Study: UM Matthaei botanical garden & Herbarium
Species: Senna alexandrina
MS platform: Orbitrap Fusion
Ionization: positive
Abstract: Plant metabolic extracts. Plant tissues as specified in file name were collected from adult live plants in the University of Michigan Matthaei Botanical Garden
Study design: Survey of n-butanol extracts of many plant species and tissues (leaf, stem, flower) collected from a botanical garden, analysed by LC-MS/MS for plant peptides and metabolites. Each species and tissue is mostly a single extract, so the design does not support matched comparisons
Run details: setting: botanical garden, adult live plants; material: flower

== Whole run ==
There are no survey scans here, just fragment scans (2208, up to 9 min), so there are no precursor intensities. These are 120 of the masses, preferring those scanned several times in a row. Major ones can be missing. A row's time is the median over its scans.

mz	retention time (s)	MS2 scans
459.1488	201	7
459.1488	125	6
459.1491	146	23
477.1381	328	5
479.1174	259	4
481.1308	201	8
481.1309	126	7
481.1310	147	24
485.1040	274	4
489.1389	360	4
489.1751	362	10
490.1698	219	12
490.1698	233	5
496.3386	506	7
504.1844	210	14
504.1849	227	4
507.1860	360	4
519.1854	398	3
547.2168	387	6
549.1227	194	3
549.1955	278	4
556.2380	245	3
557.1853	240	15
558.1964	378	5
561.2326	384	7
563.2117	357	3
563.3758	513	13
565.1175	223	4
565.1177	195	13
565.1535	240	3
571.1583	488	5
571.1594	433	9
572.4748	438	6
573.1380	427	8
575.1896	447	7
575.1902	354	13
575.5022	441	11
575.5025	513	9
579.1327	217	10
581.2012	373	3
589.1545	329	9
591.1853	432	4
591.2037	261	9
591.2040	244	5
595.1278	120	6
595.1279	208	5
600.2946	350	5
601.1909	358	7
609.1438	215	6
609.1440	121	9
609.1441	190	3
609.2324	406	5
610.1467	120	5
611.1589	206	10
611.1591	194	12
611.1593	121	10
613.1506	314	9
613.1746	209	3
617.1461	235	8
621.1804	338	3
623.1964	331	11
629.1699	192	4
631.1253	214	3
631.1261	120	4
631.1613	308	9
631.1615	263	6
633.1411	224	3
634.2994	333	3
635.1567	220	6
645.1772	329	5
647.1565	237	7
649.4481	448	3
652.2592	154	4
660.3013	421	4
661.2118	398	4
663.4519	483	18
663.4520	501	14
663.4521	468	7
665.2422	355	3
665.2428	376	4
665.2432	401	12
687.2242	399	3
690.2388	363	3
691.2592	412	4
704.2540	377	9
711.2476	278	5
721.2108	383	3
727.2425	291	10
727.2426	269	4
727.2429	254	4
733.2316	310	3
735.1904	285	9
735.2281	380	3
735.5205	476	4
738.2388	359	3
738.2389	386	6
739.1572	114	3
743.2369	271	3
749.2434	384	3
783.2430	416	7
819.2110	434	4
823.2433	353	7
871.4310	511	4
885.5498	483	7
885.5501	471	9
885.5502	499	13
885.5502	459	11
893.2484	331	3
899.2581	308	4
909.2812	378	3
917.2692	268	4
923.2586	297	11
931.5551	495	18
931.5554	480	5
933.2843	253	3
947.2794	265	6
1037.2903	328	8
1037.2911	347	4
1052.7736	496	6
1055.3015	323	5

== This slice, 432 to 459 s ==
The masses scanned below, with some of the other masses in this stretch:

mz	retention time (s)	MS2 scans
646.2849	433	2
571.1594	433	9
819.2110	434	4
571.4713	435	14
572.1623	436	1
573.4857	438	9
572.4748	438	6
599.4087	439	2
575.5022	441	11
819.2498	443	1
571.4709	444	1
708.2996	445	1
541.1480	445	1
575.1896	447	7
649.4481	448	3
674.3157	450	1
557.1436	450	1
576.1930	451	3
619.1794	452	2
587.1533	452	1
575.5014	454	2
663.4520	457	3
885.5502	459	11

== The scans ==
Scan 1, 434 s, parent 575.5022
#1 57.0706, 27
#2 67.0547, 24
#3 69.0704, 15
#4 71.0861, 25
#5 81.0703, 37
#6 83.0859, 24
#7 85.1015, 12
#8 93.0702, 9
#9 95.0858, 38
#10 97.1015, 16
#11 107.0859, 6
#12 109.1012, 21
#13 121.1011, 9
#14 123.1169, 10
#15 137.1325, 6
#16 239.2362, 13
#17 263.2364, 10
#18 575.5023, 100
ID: C37H67O4+; most likely C37H68O5 as [M+H-H2O]+. No structure assigned. Likely class: Glycerolipids.
Assigned peaks:
m/z 575.5023 C37H67O4+ (precursor)
m/z 263.2364 C18H31O+
m/z 239.2362 C16H31O+
m/z 137.1325 C10H17+
m/z 123.1169 C9H15+
m/z 121.1011 C9H13+
m/z 109.1012 C8H13+
m/z 107.0859 C8H11+
m/z 97.1015 C7H13+
m/z 95.0858 C7H11+
m/z 93.0702 C7H9+
m/z 85.1015 C6H13+
m/z 83.0859 C6H11+
m/z 81.0703 C6H9+
m/z 71.0861 C5H11+
m/z 69.0704 C5H9+
m/z 67.0547 C5H7+
m/z 57.0706 C4H9+

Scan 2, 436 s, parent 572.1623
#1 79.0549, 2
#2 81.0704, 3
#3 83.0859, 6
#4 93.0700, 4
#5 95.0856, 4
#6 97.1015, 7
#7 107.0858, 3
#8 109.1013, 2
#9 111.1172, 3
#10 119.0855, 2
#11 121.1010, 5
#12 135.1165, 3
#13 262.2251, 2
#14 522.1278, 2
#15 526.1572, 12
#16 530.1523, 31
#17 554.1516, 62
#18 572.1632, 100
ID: Best ion formula, uncertain: C32H27O10+. The selected precursor is its M+1 isotope peak.

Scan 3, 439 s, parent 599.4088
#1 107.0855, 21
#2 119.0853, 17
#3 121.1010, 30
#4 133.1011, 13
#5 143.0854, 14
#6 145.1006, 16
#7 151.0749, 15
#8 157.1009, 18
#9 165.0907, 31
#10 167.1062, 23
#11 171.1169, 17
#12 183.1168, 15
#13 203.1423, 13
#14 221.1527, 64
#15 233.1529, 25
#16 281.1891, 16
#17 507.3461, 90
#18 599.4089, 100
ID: Ion formula C40H55O4+; adduct and structure open. Likely class: Prenol lipids.
Assigned peaks:
m/z 599.4089 C40H55O4+ (precursor)
m/z 507.3461 C33H47O4+
m/z 281.1891 C20H25O+
m/z 233.1529 C15H21O2+
m/z 221.1527 C14H21O2+
m/z 203.1423 C14H19O+
m/z 183.1168 C14H15+
m/z 171.1169 C13H15+
m/z 167.1062 C10H15O2+
m/z 165.0907 C10H13O2+
m/z 157.1009 C12H13+
m/z 151.0749 C9H11O2+
m/z 145.1006 C11H13+
m/z 143.0854 C11H11+
m/z 133.1011 C10H13+
m/z 121.1010 C9H13+
m/z 119.0853 C9H11+
m/z 107.0855 C8H11+

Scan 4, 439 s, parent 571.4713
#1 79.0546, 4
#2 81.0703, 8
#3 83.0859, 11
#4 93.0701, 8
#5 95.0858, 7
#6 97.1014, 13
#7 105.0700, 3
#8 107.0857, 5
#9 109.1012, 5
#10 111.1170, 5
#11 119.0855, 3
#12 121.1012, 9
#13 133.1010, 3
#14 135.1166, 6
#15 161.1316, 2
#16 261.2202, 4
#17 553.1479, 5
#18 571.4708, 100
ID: Best ion formula, uncertain: C37H63O4+.
Assigned peaks:
m/z 571.4708 C37H63O4+ (precursor)
m/z 261.2202 C18H29O+
m/z 135.1166 C10H15+
m/z 133.1010 C10H13+
m/z 121.1012 C9H13+
m/z 119.0855 C9H11+
m/z 111.1170 C8H15+
m/z 109.1012 C8H13+
m/z 107.0857 C8H11+
m/z 105.0700 C8H9+
m/z 97.1014 C7H13+
m/z 95.0858 C7H11+
m/z 93.0701 C7H9+
m/z 83.0859 C6H11+
m/z 81.0703 C6H9+
m/z 79.0546 C6H7+

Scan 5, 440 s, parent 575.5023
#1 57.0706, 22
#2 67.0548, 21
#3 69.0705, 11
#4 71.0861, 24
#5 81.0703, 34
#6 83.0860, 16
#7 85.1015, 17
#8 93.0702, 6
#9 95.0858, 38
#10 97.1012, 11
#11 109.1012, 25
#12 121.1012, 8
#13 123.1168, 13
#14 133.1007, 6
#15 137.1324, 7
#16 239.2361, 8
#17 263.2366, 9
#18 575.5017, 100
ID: C37H67O4+; most likely C37H68O5 as [M+H-H2O]+. No structure assigned. Likely class: Glycerolipids.
Assigned peaks:
m/z 575.5017 C37H67O4+ (precursor)
m/z 263.2366 C18H31O+
m/z 239.2361 C16H31O+
m/z 137.1324 C10H17+
m/z 133.1007 C10H13+
m/z 123.1168 C9H15+
m/z 121.1012 C9H13+
m/z 109.1012 C8H13+
m/z 97.1012 C7H13+
m/z 95.0858 C7H11+
m/z 93.0702 C7H9+
m/z 85.1015 C6H13+
m/z 83.0860 C6H11+
m/z 81.0703 C6H9+
m/z 71.0861 C5H11+
m/z 69.0705 C5H9+
m/z 67.0548 C5H7+
m/z 57.0706 C4H9+

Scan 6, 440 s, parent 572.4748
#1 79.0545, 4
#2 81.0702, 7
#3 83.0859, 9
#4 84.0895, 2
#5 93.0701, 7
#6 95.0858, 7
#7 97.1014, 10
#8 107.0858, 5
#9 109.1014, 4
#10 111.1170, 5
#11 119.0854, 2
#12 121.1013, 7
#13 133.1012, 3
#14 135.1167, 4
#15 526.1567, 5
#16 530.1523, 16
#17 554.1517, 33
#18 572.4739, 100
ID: Ion formula C37H63O4+; adduct and structure open. Likely class: Glycerolipids. The selected precursor is its M+1 isotope peak.

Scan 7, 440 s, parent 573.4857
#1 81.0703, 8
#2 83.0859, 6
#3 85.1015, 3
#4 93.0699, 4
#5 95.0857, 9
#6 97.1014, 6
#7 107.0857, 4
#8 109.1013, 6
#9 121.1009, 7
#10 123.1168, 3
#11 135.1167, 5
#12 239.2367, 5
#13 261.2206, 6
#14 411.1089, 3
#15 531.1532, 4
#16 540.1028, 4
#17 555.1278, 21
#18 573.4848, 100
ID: Ion formula C37H65O4+; adduct and structure open. Likely class: Glycerolipids.
Assigned peaks:
m/z 573.4848 C37H65O4+ (precursor)
m/z 261.2206 C18H29O+
m/z 239.2367 C16H31O+
m/z 135.1167 C10H15+
m/z 123.1168 C9H15+
m/z 121.1009 C9H13+
m/z 109.1013 C8H13+
m/z 107.0857 C8H11+
m/z 97.1014 C7H13+
m/z 95.0857 C7H11+
m/z 93.0699 C7H9+
m/z 85.1015 C6H13+
m/z 83.0859 C6H11+
m/z 81.0703 C6H9+

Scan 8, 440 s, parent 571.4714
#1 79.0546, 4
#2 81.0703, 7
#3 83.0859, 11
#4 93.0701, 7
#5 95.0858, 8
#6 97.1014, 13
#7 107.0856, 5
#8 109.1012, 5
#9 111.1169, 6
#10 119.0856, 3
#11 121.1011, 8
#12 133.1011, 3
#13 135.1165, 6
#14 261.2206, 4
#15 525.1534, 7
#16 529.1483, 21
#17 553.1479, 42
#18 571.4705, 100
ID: Ion formula C37H63O4+; adduct and structure open. Likely class: Glycerolipids.
Assigned peaks:
m/z 571.4705 C37H63O4+ (precursor)
m/z 261.2206 C18H29O+
m/z 135.1165 C10H15+
m/z 133.1011 C10H13+
m/z 121.1011 C9H13+
m/z 119.0856 C9H11+
m/z 111.1169 C8H15+
m/z 109.1012 C8H13+
m/z 107.0856 C8H11+
m/z 97.1014 C7H13+
m/z 95.0858 C7H11+
m/z 93.0701 C7H9+
m/z 83.0859 C6H11+
m/z 81.0703 C6H9+
m/z 79.0546 C6H7+

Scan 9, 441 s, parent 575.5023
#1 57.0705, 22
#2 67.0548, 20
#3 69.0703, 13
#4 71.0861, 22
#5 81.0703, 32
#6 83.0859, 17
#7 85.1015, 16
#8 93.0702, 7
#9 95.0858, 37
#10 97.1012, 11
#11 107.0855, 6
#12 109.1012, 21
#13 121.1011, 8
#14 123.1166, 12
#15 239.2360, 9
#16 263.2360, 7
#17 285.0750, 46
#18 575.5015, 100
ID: Ion formula C37H67O4+; adduct and structure open. Likely class: Glycerolipids.
Assigned peaks:
m/z 575.5015 C37H67O4+ (precursor)
m/z 263.2360 C18H31O+
m/z 239.2360 C16H31O+
m/z 123.1166 C9H15+
m/z 121.1011 C9H13+
m/z 109.1012 C8H13+
m/z 107.0855 C8H11+
m/z 97.1012 C7H13+
m/z 95.0858 C7H11+
m/z 93.0702 C7H9+
m/z 85.1015 C6H13+
m/z 83.0859 C6H11+
m/z 81.0703 C6H9+
m/z 71.0861 C5H11+
m/z 69.0703 C5H9+
m/z 67.0548 C5H7+
m/z 57.0705 C4H9+

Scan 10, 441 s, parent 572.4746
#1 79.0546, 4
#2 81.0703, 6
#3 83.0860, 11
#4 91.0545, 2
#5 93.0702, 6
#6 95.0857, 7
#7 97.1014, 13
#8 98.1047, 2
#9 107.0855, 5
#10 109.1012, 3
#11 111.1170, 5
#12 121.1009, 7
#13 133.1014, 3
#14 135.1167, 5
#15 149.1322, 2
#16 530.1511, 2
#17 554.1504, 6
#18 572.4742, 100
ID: Best ion formula, uncertain: C37H63O4+.

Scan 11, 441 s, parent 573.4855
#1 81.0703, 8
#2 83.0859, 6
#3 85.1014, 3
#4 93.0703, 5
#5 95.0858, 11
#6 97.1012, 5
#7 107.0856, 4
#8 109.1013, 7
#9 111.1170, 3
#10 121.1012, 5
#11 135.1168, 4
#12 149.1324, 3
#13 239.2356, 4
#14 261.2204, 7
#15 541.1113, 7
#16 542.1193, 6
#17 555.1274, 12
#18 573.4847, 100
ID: Ion formula C37H65O4+; adduct and structure open. Likely class: Glycerolipids.
Assigned peaks:
m/z 573.4847 C37H65O4+ (precursor)
m/z 261.2204 C18H29O+
m/z 149.1324 C11H17+
m/z 135.1168 C10H15+
m/z 121.1012 C9H13+
m/z 111.1170 C8H15+
m/z 109.1013 C8H13+
m/z 107.0856 C8H11+
m/z 97.1012 C7H13+
m/z 95.0858 C7H11+
m/z 93.0703 C7H9+
m/z 85.1014 C6H13+
m/z 83.0859 C6H11+
m/z 81.0703 C6H9+

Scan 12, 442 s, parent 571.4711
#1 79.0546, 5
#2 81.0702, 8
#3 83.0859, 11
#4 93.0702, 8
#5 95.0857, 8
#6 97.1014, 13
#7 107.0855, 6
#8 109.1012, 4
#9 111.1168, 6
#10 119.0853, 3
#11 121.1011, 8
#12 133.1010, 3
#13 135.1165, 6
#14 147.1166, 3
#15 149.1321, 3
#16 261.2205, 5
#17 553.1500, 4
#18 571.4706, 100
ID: Best ion formula, uncertain: C37H63O4+.
Assigned peaks:
m/z 571.4706 C37H63O4+ (precursor)
m/z 261.2205 C18H29O+
m/z 149.1321 C11H17+
m/z 147.1166 C11H15+
m/z 135.1165 C10H15+
m/z 133.1010 C10H13+
m/z 121.1011 C9H13+
m/z 119.0853 C9H11+
m/z 111.1168 C8H15+
m/z 109.1012 C8H13+
m/z 107.0855 C8H11+
m/z 97.1014 C7H13+
m/z 95.0857 C7H11+
m/z 93.0702 C7H9+
m/z 83.0859 C6H11+
m/z 81.0702 C6H9+
m/z 79.0546 C6H7+

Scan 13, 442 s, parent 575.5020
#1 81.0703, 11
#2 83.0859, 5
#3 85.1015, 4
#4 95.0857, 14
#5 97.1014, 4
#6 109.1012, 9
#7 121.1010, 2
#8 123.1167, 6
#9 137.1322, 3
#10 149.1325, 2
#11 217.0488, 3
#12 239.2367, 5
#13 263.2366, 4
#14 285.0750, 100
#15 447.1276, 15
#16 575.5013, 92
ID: Best ion formula, uncertain: C37H67O4+. This scan alone may not settle the call.

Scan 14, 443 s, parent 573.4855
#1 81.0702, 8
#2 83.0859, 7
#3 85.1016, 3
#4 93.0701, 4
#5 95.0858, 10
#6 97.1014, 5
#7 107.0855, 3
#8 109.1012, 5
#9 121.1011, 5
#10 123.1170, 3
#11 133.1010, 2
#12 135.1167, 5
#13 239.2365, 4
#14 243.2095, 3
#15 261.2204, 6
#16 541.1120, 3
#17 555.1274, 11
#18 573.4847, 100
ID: Ion formula C37H65O4+; adduct and structure open. Likely class: Glycerolipids.
Assigned peaks:
m/z 573.4847 C37H65O4+ (precursor)
m/z 261.2204 C18H29O+
m/z 239.2365 C16H31O+
m/z 135.1167 C10H15+
m/z 133.1010 C10H13+
m/z 123.1170 C9H15+
m/z 121.1011 C9H13+
m/z 109.1012 C8H13+
m/z 107.0855 C8H11+
m/z 97.1014 C7H13+
m/z 95.0858 C7H11+
m/z 93.0701 C7H9+
m/z 85.1016 C6H13+
m/z 83.0859 C6H11+
m/z 81.0702 C6H9+

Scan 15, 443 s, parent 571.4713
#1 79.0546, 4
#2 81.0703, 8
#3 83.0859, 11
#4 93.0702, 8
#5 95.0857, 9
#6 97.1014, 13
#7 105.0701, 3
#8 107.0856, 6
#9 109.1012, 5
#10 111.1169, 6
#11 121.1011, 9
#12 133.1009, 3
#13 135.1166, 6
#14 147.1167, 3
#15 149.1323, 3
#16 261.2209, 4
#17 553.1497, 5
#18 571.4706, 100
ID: Best ion formula, uncertain: C37H63O4+.
Assigned peaks:
m/z 571.4706 C37H63O4+ (precursor)
m/z 261.2209 C18H29O+
m/z 149.1323 C11H17+
m/z 147.1167 C11H15+
m/z 135.1166 C10H15+
m/z 133.1009 C10H13+
m/z 121.1011 C9H13+
m/z 111.1169 C8H15+
m/z 109.1012 C8H13+
m/z 107.0856 C8H11+
m/z 105.0701 C8H9+
m/z 97.1014 C7H13+
m/z 95.0857 C7H11+
m/z 93.0702 C7H9+
m/z 83.0859 C6H11+
m/z 81.0703 C6H9+
m/z 79.0546 C6H7+

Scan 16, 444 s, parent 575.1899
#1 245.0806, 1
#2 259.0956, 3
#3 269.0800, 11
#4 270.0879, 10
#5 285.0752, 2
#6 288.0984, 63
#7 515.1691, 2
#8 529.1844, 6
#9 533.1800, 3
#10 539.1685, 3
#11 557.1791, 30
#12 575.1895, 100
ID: Ion formula C32H31O10+; adduct and structure open.
Assigned peaks:
m/z 575.1895 C32H31O10+ (precursor)
m/z 557.1791 C32H29O9+
m/z 539.1685 C32H27O8+
m/z 533.1800 C30H29O9+
m/z 529.1844 C31H29O8+
m/z 288.0984 C16H16O5+•
m/z 270.0879 C16H14O4+•
m/z 269.0800 C16H13O4+
m/z 259.0956 C15H15O4+

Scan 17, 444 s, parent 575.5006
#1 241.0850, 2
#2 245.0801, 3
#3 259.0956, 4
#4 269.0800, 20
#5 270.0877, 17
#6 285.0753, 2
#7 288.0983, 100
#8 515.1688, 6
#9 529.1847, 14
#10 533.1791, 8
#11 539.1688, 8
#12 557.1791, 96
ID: Best ion formula, uncertain: C37H67O4+. This scan alone may not settle the call.

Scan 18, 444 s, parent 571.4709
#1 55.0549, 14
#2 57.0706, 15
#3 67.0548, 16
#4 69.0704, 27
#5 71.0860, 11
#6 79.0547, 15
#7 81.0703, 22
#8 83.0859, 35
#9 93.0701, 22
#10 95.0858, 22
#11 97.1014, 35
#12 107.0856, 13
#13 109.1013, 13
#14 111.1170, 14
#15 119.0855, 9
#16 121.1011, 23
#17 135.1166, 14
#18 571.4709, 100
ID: Best ion formula, uncertain: C37H63O4+.
Assigned peaks:
m/z 571.4709 C37H63O4+ (precursor)
m/z 135.1166 C10H15+
m/z 121.1011 C9H13+
m/z 119.0855 C9H11+
m/z 111.1170 C8H15+
m/z 109.1013 C8H13+
m/z 107.0856 C8H11+
m/z 97.1014 C7H13+
m/z 95.0858 C7H11+
m/z 93.0701 C7H9+
m/z 83.0859 C6H11+
m/z 81.0703 C6H9+
m/z 79.0547 C6H7+
m/z 71.0860 C5H11+
m/z 69.0704 C5H9+
m/z 67.0548 C5H7+
m/z 57.0706 C4H9+
m/z 55.0549 C4H7+

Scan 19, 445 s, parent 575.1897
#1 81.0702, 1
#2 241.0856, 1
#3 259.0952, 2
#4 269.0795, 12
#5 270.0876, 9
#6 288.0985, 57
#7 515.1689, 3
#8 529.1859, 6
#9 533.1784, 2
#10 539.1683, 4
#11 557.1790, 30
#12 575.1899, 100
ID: Ion formula C32H31O10+; adduct and structure open.
Assigned peaks:
m/z 575.1899 C32H31O10+ (precursor)
m/z 557.1790 C32H29O9+
m/z 539.1683 C32H27O8+
m/z 529.1859 C31H29O8+
m/z 515.1689 C30H27O8+
m/z 288.0985 C16H16O5+•
m/z 270.0876 C16H14O4+•

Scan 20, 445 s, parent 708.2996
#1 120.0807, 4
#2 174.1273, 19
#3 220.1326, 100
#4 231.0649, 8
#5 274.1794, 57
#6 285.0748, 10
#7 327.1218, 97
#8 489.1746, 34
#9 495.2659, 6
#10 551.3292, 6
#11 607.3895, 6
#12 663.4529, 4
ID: Candidate ion formulas, none certain: C31H51NO15P+, score 0.24; C36H47NNaO12+, score 0.09. Small ions: 174.1273 C12H16N+.

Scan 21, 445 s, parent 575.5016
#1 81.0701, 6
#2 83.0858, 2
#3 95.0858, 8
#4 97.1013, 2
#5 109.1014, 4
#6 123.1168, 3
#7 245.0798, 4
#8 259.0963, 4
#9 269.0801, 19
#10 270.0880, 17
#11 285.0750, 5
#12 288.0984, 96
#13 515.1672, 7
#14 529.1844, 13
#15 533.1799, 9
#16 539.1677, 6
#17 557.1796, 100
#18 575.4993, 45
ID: Ion formula C37H67O4+; adduct and structure open. This scan alone may not settle the call.

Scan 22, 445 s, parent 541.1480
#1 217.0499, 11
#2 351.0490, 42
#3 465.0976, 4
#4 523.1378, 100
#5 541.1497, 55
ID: Best ion formula, uncertain: C31H25O9+. This scan alone may not settle the call.
Structure candidates for C31H24O9 [M+H]+, most likely first:
COc1cc(OC)c2c(c1)c(-c1cc3c(cc1OC)cc(O)c1c(=O)cc(C)oc13)c(O)c1c(=O)cc(C)oc12 (0.11)
something else (0.89)
Assigned peaks:
m/z 541.1497 C31H25O9+ (precursor)
m/z 523.1378 C31H23O8+
m/z 351.0490 C19H11O7+
m/z 217.0499 C12H9O4+

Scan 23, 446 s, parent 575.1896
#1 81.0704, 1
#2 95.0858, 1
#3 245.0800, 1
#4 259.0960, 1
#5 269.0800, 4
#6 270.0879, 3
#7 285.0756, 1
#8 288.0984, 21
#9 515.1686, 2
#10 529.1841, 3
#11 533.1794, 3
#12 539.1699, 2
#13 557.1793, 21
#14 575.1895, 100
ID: Ion formula C32H31O10+; adduct and structure open.
Assigned peaks:
m/z 575.1895 C32H31O10+ (precursor)
m/z 557.1793 C32H29O9+
m/z 539.1699 C32H27O8+
m/z 533.1794 C30H29O9+
m/z 529.1841 C31H29O8+
m/z 515.1686 C30H27O8+
m/z 288.0984 C16H16O5+•
m/z 270.0879 C16H14O4+•
m/z 269.0800 C16H13O4+
m/z 259.0960 C15H15O4+

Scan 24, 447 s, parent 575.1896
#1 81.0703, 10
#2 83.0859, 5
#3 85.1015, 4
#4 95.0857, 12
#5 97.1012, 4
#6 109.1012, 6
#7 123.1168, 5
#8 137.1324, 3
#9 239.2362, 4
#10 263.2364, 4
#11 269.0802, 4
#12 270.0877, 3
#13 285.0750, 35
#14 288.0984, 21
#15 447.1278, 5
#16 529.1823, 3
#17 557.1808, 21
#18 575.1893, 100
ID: Ion formula C32H31O10+; adduct and structure open. This scan alone may not settle the call.
Assigned peaks:
m/z 575.1893 C32H31O10+ (precursor)
m/z 557.1808 C32H29O9+
m/z 447.1278 C22H23O10+
m/z 288.0984 C16H16O5+•
m/z 285.0750 C16H13O5+
m/z 269.0802 C16H13O4+
m/z 137.1324 C10H17+
m/z 123.1168 C9H15+
m/z 109.1012 C8H13+
m/z 97.1012 C7H13+
m/z 95.0857 C7H11+
m/z 85.1015 C6H13+
m/z 83.0859 C6H11+
m/z 81.0703 C6H9+

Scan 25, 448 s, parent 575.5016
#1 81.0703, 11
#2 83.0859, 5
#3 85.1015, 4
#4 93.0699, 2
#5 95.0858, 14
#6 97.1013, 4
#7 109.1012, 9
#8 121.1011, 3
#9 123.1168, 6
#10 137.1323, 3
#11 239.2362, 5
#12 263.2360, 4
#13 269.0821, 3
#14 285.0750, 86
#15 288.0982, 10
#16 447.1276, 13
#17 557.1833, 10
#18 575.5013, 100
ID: Best ion formula, uncertain: C37H67O4+. This scan alone may not settle the call.

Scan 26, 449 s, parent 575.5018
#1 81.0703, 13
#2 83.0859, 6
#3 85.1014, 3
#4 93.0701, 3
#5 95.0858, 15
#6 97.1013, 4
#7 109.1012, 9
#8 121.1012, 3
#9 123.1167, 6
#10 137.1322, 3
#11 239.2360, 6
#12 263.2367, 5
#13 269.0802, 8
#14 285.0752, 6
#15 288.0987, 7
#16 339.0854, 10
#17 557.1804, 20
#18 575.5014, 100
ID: Small ions: 137.1322 C10H17+, 123.1167 C9H15+, 121.1012 C9H13+, 109.1012 C8H13+, 97.1013 C7H13+, 95.0858 C7H11+, 93.0701 C7H9+, 85.1014 C6H13+, 83.0859 C6H11+, 81.0703 C6H9+.

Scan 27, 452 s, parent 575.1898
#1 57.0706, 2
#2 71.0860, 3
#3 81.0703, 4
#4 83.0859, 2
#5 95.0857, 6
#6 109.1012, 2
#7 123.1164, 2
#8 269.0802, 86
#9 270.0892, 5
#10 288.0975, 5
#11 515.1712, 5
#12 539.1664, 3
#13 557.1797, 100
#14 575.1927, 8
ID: Best ion formula, uncertain: C30H32NaO10+.
Assigned peaks:
m/z 575.1927 C30H32NaO10+ (precursor)
m/z 557.1797 C30H30NaO9+
m/z 515.1712 C30H27O8+
m/z 269.0802 C16H13O4+
m/z 95.0857 C7H11+
m/z 81.0703 C6H9+

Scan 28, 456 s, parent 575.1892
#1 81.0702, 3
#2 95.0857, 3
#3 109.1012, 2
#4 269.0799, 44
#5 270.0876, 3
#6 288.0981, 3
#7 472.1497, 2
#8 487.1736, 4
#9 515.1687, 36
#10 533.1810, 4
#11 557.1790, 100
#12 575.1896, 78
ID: Best ion formula, uncertain: C30H32NaO10+.
Assigned peaks:
m/z 575.1896 C30H32NaO10+ (precursor)
m/z 557.1790 C30H30NaO9+
m/z 515.1687 C28H28NaO8+

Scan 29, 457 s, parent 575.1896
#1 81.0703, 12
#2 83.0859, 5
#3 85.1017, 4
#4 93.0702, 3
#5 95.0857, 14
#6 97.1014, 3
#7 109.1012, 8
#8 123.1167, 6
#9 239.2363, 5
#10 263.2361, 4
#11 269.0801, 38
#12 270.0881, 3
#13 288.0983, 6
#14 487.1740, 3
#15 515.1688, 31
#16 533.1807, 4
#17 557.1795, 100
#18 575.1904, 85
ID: Best ion formula, uncertain: C30H32NaO10+.
Assigned peaks:
m/z 575.1904 C30H32NaO10+ (precursor)
m/z 557.1795 C30H30NaO9+
m/z 515.1688 C28H28NaO8+
m/z 123.1167 C9H15+
m/z 109.1012 C8H13+
m/z 95.0857 C7H11+
m/z 83.0859 C6H11+
m/z 81.0703 C6H9+

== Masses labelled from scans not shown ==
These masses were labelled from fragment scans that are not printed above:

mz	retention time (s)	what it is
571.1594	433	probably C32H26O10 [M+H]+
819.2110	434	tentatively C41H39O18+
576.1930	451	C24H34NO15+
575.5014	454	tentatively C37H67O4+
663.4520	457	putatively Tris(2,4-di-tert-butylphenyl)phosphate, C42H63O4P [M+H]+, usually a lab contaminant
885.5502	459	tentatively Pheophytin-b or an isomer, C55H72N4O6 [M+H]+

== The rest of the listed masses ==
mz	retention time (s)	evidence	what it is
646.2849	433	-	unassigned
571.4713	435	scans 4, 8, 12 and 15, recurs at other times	tentatively C37H63O4+ (perhaps background, or a peak's tail)
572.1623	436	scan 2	perhaps an isotope peak of C32H27O10+
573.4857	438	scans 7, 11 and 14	C37H65O4+
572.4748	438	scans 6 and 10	perhaps an isotope peak of C37H63O4+
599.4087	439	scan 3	C40H55O4+
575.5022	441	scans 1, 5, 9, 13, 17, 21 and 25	probably C37H68O5 [M+H-H2O]+
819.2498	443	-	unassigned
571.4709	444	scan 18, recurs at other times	tentatively C37H63O4+ (perhaps background, or a peak's tail)
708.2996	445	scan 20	unassigned
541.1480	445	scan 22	tentatively C31H25O9+
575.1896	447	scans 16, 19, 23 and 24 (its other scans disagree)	C32H31O10+
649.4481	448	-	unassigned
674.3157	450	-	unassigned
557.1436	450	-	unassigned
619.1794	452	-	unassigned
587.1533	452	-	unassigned